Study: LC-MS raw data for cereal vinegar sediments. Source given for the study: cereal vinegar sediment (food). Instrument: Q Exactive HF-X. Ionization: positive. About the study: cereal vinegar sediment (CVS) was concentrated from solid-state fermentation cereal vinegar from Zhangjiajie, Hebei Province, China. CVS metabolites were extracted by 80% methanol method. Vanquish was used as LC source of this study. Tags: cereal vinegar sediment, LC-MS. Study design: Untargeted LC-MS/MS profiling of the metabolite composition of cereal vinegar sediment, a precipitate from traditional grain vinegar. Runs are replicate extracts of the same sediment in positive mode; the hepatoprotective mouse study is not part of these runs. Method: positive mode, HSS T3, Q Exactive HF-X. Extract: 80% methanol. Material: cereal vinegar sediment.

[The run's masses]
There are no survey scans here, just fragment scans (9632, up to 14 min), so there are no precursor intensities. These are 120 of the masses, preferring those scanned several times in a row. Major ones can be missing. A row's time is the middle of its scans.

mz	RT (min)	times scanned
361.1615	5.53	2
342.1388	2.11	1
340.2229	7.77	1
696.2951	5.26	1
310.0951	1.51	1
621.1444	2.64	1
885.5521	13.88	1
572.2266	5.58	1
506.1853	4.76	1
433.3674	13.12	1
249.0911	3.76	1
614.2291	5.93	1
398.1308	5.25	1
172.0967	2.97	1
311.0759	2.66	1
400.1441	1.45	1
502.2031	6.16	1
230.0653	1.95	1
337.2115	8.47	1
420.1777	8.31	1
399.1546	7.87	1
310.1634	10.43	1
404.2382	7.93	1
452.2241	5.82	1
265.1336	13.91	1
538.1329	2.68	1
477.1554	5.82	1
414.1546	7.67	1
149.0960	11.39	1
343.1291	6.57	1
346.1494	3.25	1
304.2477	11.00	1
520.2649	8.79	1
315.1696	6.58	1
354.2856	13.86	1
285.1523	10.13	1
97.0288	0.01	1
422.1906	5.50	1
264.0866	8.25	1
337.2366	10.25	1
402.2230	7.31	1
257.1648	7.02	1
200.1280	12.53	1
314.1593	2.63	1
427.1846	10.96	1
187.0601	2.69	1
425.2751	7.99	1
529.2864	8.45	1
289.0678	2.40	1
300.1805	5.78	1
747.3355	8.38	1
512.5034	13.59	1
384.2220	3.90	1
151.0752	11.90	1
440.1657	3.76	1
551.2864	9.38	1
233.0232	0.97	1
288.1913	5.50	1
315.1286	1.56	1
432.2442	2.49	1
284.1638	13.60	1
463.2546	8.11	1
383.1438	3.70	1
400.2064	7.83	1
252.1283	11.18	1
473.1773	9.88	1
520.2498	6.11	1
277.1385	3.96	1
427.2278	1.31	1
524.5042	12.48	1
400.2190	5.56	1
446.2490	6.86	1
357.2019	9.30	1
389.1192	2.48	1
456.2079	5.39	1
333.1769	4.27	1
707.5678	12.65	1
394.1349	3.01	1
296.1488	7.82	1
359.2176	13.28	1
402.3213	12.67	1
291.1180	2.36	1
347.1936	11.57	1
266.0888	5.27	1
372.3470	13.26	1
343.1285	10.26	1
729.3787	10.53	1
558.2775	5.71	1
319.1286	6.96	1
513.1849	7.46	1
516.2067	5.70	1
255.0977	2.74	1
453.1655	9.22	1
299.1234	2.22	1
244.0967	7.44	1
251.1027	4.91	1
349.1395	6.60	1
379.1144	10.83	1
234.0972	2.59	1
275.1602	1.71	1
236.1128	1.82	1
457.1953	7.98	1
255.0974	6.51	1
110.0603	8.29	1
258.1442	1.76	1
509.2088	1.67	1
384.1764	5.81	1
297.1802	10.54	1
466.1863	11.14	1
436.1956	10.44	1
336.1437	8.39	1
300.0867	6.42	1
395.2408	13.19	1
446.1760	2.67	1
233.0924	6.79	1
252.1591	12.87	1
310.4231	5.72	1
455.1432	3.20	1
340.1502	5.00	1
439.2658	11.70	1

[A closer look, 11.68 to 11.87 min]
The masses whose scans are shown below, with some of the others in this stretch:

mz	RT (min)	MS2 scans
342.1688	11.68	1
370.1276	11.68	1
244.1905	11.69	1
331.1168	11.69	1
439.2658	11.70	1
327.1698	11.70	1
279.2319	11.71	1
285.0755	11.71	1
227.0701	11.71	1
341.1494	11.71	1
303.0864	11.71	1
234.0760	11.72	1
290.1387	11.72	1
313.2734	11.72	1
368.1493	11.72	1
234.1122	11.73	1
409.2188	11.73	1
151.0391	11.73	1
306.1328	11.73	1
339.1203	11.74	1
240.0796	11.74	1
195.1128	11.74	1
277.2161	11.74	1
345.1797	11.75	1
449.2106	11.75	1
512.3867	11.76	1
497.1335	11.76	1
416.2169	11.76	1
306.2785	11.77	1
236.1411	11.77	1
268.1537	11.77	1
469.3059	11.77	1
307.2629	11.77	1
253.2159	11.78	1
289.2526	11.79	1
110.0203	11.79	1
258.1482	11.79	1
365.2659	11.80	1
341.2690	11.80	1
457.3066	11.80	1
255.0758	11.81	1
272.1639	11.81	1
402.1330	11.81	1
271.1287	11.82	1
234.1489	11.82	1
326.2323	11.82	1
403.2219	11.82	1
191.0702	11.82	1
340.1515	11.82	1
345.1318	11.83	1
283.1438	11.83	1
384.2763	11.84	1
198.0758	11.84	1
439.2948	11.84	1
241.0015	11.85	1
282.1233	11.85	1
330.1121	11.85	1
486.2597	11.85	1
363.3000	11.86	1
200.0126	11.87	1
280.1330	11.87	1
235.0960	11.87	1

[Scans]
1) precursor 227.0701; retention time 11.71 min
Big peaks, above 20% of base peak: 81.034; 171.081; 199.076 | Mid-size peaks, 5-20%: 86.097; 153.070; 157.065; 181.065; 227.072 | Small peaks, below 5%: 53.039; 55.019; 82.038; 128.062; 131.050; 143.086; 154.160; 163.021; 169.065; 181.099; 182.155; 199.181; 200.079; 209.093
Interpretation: Assigned ions: 199.076 C13H11O2+, 171.081 C12H11O+, 81.034 C5H5O+. The ion is C14H11O3+.

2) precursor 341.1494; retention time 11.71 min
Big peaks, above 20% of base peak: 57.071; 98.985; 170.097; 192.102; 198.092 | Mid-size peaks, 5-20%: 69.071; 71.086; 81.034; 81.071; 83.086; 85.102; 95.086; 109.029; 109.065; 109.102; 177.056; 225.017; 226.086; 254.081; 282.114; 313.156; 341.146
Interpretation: Mass differences fit CO to 313.156. Low-mass fragments fit 170.097 C12H12N+, 109.029 C6H5O2+, 95.086 C7H11+, 85.102 C6H13+, 71.086 C5H11+.

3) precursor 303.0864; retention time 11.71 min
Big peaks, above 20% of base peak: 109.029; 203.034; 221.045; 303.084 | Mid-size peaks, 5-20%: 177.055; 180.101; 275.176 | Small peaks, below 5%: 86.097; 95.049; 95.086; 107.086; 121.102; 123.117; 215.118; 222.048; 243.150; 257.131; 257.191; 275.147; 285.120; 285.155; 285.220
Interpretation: Fragment formulas: 221.045 C11H9O5+, 203.034 C11H7O4+, 109.029 C6H5O2+. Ion C16H15O6+, likely [M+H]+ of C16H14O6; structure open.

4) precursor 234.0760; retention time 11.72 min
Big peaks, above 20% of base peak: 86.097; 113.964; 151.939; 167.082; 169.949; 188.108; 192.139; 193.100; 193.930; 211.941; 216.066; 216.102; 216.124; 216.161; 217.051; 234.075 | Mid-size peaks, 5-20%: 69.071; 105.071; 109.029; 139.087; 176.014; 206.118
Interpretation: Fragment formulas: 217.051 C12H9O4+, 216.066 C12H10NO3+. Best ion formula, uncertain: C12H12NO4+.

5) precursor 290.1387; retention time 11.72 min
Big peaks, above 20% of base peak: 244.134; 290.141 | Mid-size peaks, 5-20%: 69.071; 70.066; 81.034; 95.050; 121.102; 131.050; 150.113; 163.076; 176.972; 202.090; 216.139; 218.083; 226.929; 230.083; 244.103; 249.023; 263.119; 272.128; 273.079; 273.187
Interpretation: The ion is C16H20NO4+.

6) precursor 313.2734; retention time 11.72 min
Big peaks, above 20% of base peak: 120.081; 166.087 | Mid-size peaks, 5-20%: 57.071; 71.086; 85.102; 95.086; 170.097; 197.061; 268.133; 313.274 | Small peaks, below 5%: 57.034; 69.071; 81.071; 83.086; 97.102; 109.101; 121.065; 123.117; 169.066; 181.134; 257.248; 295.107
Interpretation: Low-mass fragments fit 95.086 C7H11+, 85.102 C6H13+, 71.086 C5H11+.

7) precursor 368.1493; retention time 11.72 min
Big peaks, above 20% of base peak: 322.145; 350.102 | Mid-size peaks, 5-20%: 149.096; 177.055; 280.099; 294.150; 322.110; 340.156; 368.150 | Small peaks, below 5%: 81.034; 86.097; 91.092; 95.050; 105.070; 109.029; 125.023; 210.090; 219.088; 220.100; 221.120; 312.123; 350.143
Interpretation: The ion is C21H22NO5+.

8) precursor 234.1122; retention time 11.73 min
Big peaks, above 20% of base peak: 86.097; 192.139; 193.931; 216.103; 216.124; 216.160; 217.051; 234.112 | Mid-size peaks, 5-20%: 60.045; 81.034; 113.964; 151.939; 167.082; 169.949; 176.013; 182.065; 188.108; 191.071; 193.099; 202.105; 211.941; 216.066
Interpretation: Assigned ions: 216.103 C13H14NO2+, 86.097 C5H12N+. Best ion formula, uncertain: C13H16NO3+.

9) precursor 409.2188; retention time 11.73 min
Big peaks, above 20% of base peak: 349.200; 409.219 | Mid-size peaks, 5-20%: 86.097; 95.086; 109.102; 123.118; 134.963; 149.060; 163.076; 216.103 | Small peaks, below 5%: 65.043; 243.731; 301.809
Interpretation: Mass differences fit C2H4O2 to 349.200. Low-mass fragments fit 109.102 C8H13+, 95.086 C7H11+, 86.097 C5H12N+.

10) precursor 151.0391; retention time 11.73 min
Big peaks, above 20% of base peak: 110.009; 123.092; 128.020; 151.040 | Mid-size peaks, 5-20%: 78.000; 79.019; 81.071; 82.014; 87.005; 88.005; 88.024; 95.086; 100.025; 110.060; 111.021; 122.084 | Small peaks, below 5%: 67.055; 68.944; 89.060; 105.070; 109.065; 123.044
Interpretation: Best ion formula, uncertain: C8H7O3+. May be an in-source fragment.

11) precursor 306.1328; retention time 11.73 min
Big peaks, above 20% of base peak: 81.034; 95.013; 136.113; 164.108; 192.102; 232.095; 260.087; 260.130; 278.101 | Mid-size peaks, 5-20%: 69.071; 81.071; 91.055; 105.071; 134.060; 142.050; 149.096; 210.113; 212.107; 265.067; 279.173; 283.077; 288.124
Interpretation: Best ion formula, uncertain: C16H20NO5+.

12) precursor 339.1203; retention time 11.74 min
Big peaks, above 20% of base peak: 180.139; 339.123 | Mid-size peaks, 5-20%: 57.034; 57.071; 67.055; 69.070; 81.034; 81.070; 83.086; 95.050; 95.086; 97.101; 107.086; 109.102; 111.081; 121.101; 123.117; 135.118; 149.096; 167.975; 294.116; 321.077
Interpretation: Peaks explained: 83.086 C6H11+, 69.070 C5H9+. Best ion formula, uncertain: C18H20NaO5+.

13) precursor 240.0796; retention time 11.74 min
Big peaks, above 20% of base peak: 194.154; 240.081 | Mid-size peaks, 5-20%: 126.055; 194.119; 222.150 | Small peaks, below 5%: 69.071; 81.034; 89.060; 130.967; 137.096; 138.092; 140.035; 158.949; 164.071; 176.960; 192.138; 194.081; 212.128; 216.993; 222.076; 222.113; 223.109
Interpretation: Low-mass fragments fit 138.092 C8H12NO+, 126.055 C6H8NO2+, 81.034 C5H5O+.

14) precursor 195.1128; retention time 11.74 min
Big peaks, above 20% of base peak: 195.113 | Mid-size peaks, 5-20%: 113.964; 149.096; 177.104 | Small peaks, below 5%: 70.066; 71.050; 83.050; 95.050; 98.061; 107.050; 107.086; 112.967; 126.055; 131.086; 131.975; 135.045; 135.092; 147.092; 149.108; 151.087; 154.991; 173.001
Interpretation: Ion C10H15N2O2+, likely [M+H]+ of C10H14N2O2; structure open.

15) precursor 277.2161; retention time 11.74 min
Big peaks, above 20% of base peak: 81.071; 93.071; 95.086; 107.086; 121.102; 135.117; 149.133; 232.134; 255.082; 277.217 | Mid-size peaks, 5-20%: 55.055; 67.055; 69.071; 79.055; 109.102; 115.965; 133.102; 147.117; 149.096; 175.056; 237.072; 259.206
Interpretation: Fragments: 135.117 C10H15+, 121.102 C9H13+, 93.071 C7H9+, 81.071 C6H9+. The ion is C18H29O2+.

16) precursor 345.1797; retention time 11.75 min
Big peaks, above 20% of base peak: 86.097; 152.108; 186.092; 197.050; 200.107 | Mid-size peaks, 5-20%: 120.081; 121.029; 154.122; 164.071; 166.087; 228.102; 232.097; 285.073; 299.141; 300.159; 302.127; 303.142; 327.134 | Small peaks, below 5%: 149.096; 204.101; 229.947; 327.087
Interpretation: Formula candidates: C19H25N2O4+, score 0.11. Low-mass fragments fit 152.108 C9H14NO+, 120.081 C8H10N+, 86.097 C5H12N+. Often a marker: 86.097 (leucine or isoleucine immonium); isomers are possible.

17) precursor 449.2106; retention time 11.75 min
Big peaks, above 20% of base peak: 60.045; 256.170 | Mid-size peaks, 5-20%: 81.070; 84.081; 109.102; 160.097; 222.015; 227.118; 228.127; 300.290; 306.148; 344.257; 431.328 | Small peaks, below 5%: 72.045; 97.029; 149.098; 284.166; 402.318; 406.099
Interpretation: Assigned ions: 256.170 C17H22NO+, 160.097 C7H14NO3+, 109.102 C8H13+, 84.081 C5H10N+, 81.070 C6H9+, 60.045 C2H6NO+. [M+NH4]+ of C23H29NO5S, probably simenepag, CCCCCC(O)c1ccc(N2C(=O)CCC2COCc2ccc(C(=O)O)s2)cc1.

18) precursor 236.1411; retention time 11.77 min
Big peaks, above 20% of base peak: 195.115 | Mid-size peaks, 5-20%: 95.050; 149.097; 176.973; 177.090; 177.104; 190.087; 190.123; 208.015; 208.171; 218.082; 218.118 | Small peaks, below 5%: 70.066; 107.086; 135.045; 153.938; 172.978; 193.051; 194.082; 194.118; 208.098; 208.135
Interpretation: Low-mass fragments fit 149.097 C10H13O+, 95.050 C6H7O+.

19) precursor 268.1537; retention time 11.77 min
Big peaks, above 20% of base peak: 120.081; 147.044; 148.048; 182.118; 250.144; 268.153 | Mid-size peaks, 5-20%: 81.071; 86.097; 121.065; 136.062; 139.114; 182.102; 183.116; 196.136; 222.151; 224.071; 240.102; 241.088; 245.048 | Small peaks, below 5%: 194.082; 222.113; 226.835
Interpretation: Mass differences fit H2O to 250.144. Low-mass fragments fit 136.062 C5H6N5+, 121.065 C8H9O+, 120.081 C8H10N+, 86.097 C5H12N+, 81.071 C6H9+. Often a marker: 120.081 (phenylalanine immonium); isomers are possible.

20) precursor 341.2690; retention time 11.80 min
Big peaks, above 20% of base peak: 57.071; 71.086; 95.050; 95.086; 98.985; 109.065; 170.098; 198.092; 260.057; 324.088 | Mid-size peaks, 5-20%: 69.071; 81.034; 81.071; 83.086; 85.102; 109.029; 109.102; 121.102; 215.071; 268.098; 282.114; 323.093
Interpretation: Fragments: 109.065 C7H9O+, 95.086 C7H11+, 71.086 C5H11+, 57.071 C4H9+. Ion C20H37O4+, likely [M+H]+ of C20H36O4; structure open.

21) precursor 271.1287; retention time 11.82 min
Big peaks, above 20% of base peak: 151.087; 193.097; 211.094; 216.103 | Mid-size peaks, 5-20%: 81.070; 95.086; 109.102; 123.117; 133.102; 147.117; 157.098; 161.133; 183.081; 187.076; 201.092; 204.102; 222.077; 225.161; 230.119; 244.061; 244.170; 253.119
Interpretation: Mass differences fit H2O to 253.119. Low-mass fragments fit 157.098 C7H13N2O2+, 151.087 C8H11N2O+, 147.117 C11H15+, 109.102 C8H13+, 95.086 C7H11+.

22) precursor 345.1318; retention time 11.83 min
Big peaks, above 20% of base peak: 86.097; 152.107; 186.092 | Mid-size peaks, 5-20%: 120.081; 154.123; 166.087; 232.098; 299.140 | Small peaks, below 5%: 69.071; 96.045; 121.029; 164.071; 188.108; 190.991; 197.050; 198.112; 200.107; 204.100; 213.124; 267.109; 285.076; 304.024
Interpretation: Low-mass fragments fit 154.123 C9H16NO+, 152.107 C9H14NO+, 120.081 C8H10N+, 86.097 C5H12N+. Often a marker: 86.097 (leucine or isoleucine immonium); isomers are possible.

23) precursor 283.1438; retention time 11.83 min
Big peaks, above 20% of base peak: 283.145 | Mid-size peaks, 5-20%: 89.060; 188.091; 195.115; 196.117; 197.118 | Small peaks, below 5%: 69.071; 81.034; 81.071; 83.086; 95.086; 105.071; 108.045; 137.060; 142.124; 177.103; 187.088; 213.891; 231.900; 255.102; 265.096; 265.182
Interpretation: Best ion formula, uncertain: C17H19N2O2+. This ion alone may not settle the call.

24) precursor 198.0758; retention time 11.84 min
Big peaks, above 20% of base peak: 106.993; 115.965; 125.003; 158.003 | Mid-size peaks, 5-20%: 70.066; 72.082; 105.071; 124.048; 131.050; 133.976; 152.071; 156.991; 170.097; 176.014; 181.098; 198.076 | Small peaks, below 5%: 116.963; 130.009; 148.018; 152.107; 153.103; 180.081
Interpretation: Best ion formula, uncertain: C9H12NO4+. This scan alone may not settle the call. Some main peaks are unassigned, so the spectrum may be mixed.

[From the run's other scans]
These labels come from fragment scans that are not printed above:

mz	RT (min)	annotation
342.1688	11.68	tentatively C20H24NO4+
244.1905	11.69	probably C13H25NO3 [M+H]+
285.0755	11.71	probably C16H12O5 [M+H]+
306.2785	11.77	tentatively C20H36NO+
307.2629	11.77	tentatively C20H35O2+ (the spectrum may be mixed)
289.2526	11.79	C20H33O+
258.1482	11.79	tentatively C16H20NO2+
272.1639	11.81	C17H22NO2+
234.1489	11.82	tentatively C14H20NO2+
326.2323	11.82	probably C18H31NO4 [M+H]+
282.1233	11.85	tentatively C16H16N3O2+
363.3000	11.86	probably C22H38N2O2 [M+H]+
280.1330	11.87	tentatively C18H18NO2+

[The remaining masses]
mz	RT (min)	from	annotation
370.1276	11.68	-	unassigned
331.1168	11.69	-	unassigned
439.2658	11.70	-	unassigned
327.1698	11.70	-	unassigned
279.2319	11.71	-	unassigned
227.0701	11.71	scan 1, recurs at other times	C14H11O3+ (perhaps background, or a peak's tail)
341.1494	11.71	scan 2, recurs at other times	unassigned (perhaps background, or a peak's tail)
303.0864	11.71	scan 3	probably C16H14O6 [M+H]+
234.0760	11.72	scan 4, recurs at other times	tentatively C12H12NO4+ (perhaps background, or a peak's tail)
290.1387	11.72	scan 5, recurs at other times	C16H20NO4+ (perhaps background, or a peak's tail)
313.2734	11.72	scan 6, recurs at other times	unassigned (perhaps background, or a peak's tail)
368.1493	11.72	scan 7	C21H22NO5+
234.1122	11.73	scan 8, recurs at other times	tentatively C13H16NO3+ (perhaps background, or a peak's tail)
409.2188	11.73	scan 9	unassigned
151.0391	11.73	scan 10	tentatively C8H7O3+
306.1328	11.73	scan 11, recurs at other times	tentatively C16H20NO5+ (perhaps background, or a peak's tail)
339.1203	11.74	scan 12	tentatively C18H20NaO5+
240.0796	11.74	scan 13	unassigned
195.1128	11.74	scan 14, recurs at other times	probably C10H14N2O2 [M+H]+ (perhaps background, or a peak's tail)
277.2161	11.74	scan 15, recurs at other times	C18H29O2+ (perhaps background, or a peak's tail)
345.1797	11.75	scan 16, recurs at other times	unassigned (perhaps background, or a peak's tail)
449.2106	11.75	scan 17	likely simenepag, C23H29NO5S [M+NH4]+
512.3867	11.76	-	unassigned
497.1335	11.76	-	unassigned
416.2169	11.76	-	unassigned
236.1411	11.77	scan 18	unassigned
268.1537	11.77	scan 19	unassigned
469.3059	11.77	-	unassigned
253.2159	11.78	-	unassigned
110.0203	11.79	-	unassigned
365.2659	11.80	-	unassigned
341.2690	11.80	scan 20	probably C20H36O4 [M+H]+
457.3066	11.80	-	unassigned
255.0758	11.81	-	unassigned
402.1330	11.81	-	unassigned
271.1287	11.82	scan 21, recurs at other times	unassigned (perhaps background, or a peak's tail)
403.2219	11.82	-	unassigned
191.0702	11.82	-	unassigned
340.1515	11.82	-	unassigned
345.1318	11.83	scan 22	unassigned
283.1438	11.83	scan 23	tentatively C17H19N2O2+
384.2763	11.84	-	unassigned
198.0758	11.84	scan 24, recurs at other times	tentatively C9H12NO4+ (the spectrum may be mixed) (perhaps background, or a peak's tail)
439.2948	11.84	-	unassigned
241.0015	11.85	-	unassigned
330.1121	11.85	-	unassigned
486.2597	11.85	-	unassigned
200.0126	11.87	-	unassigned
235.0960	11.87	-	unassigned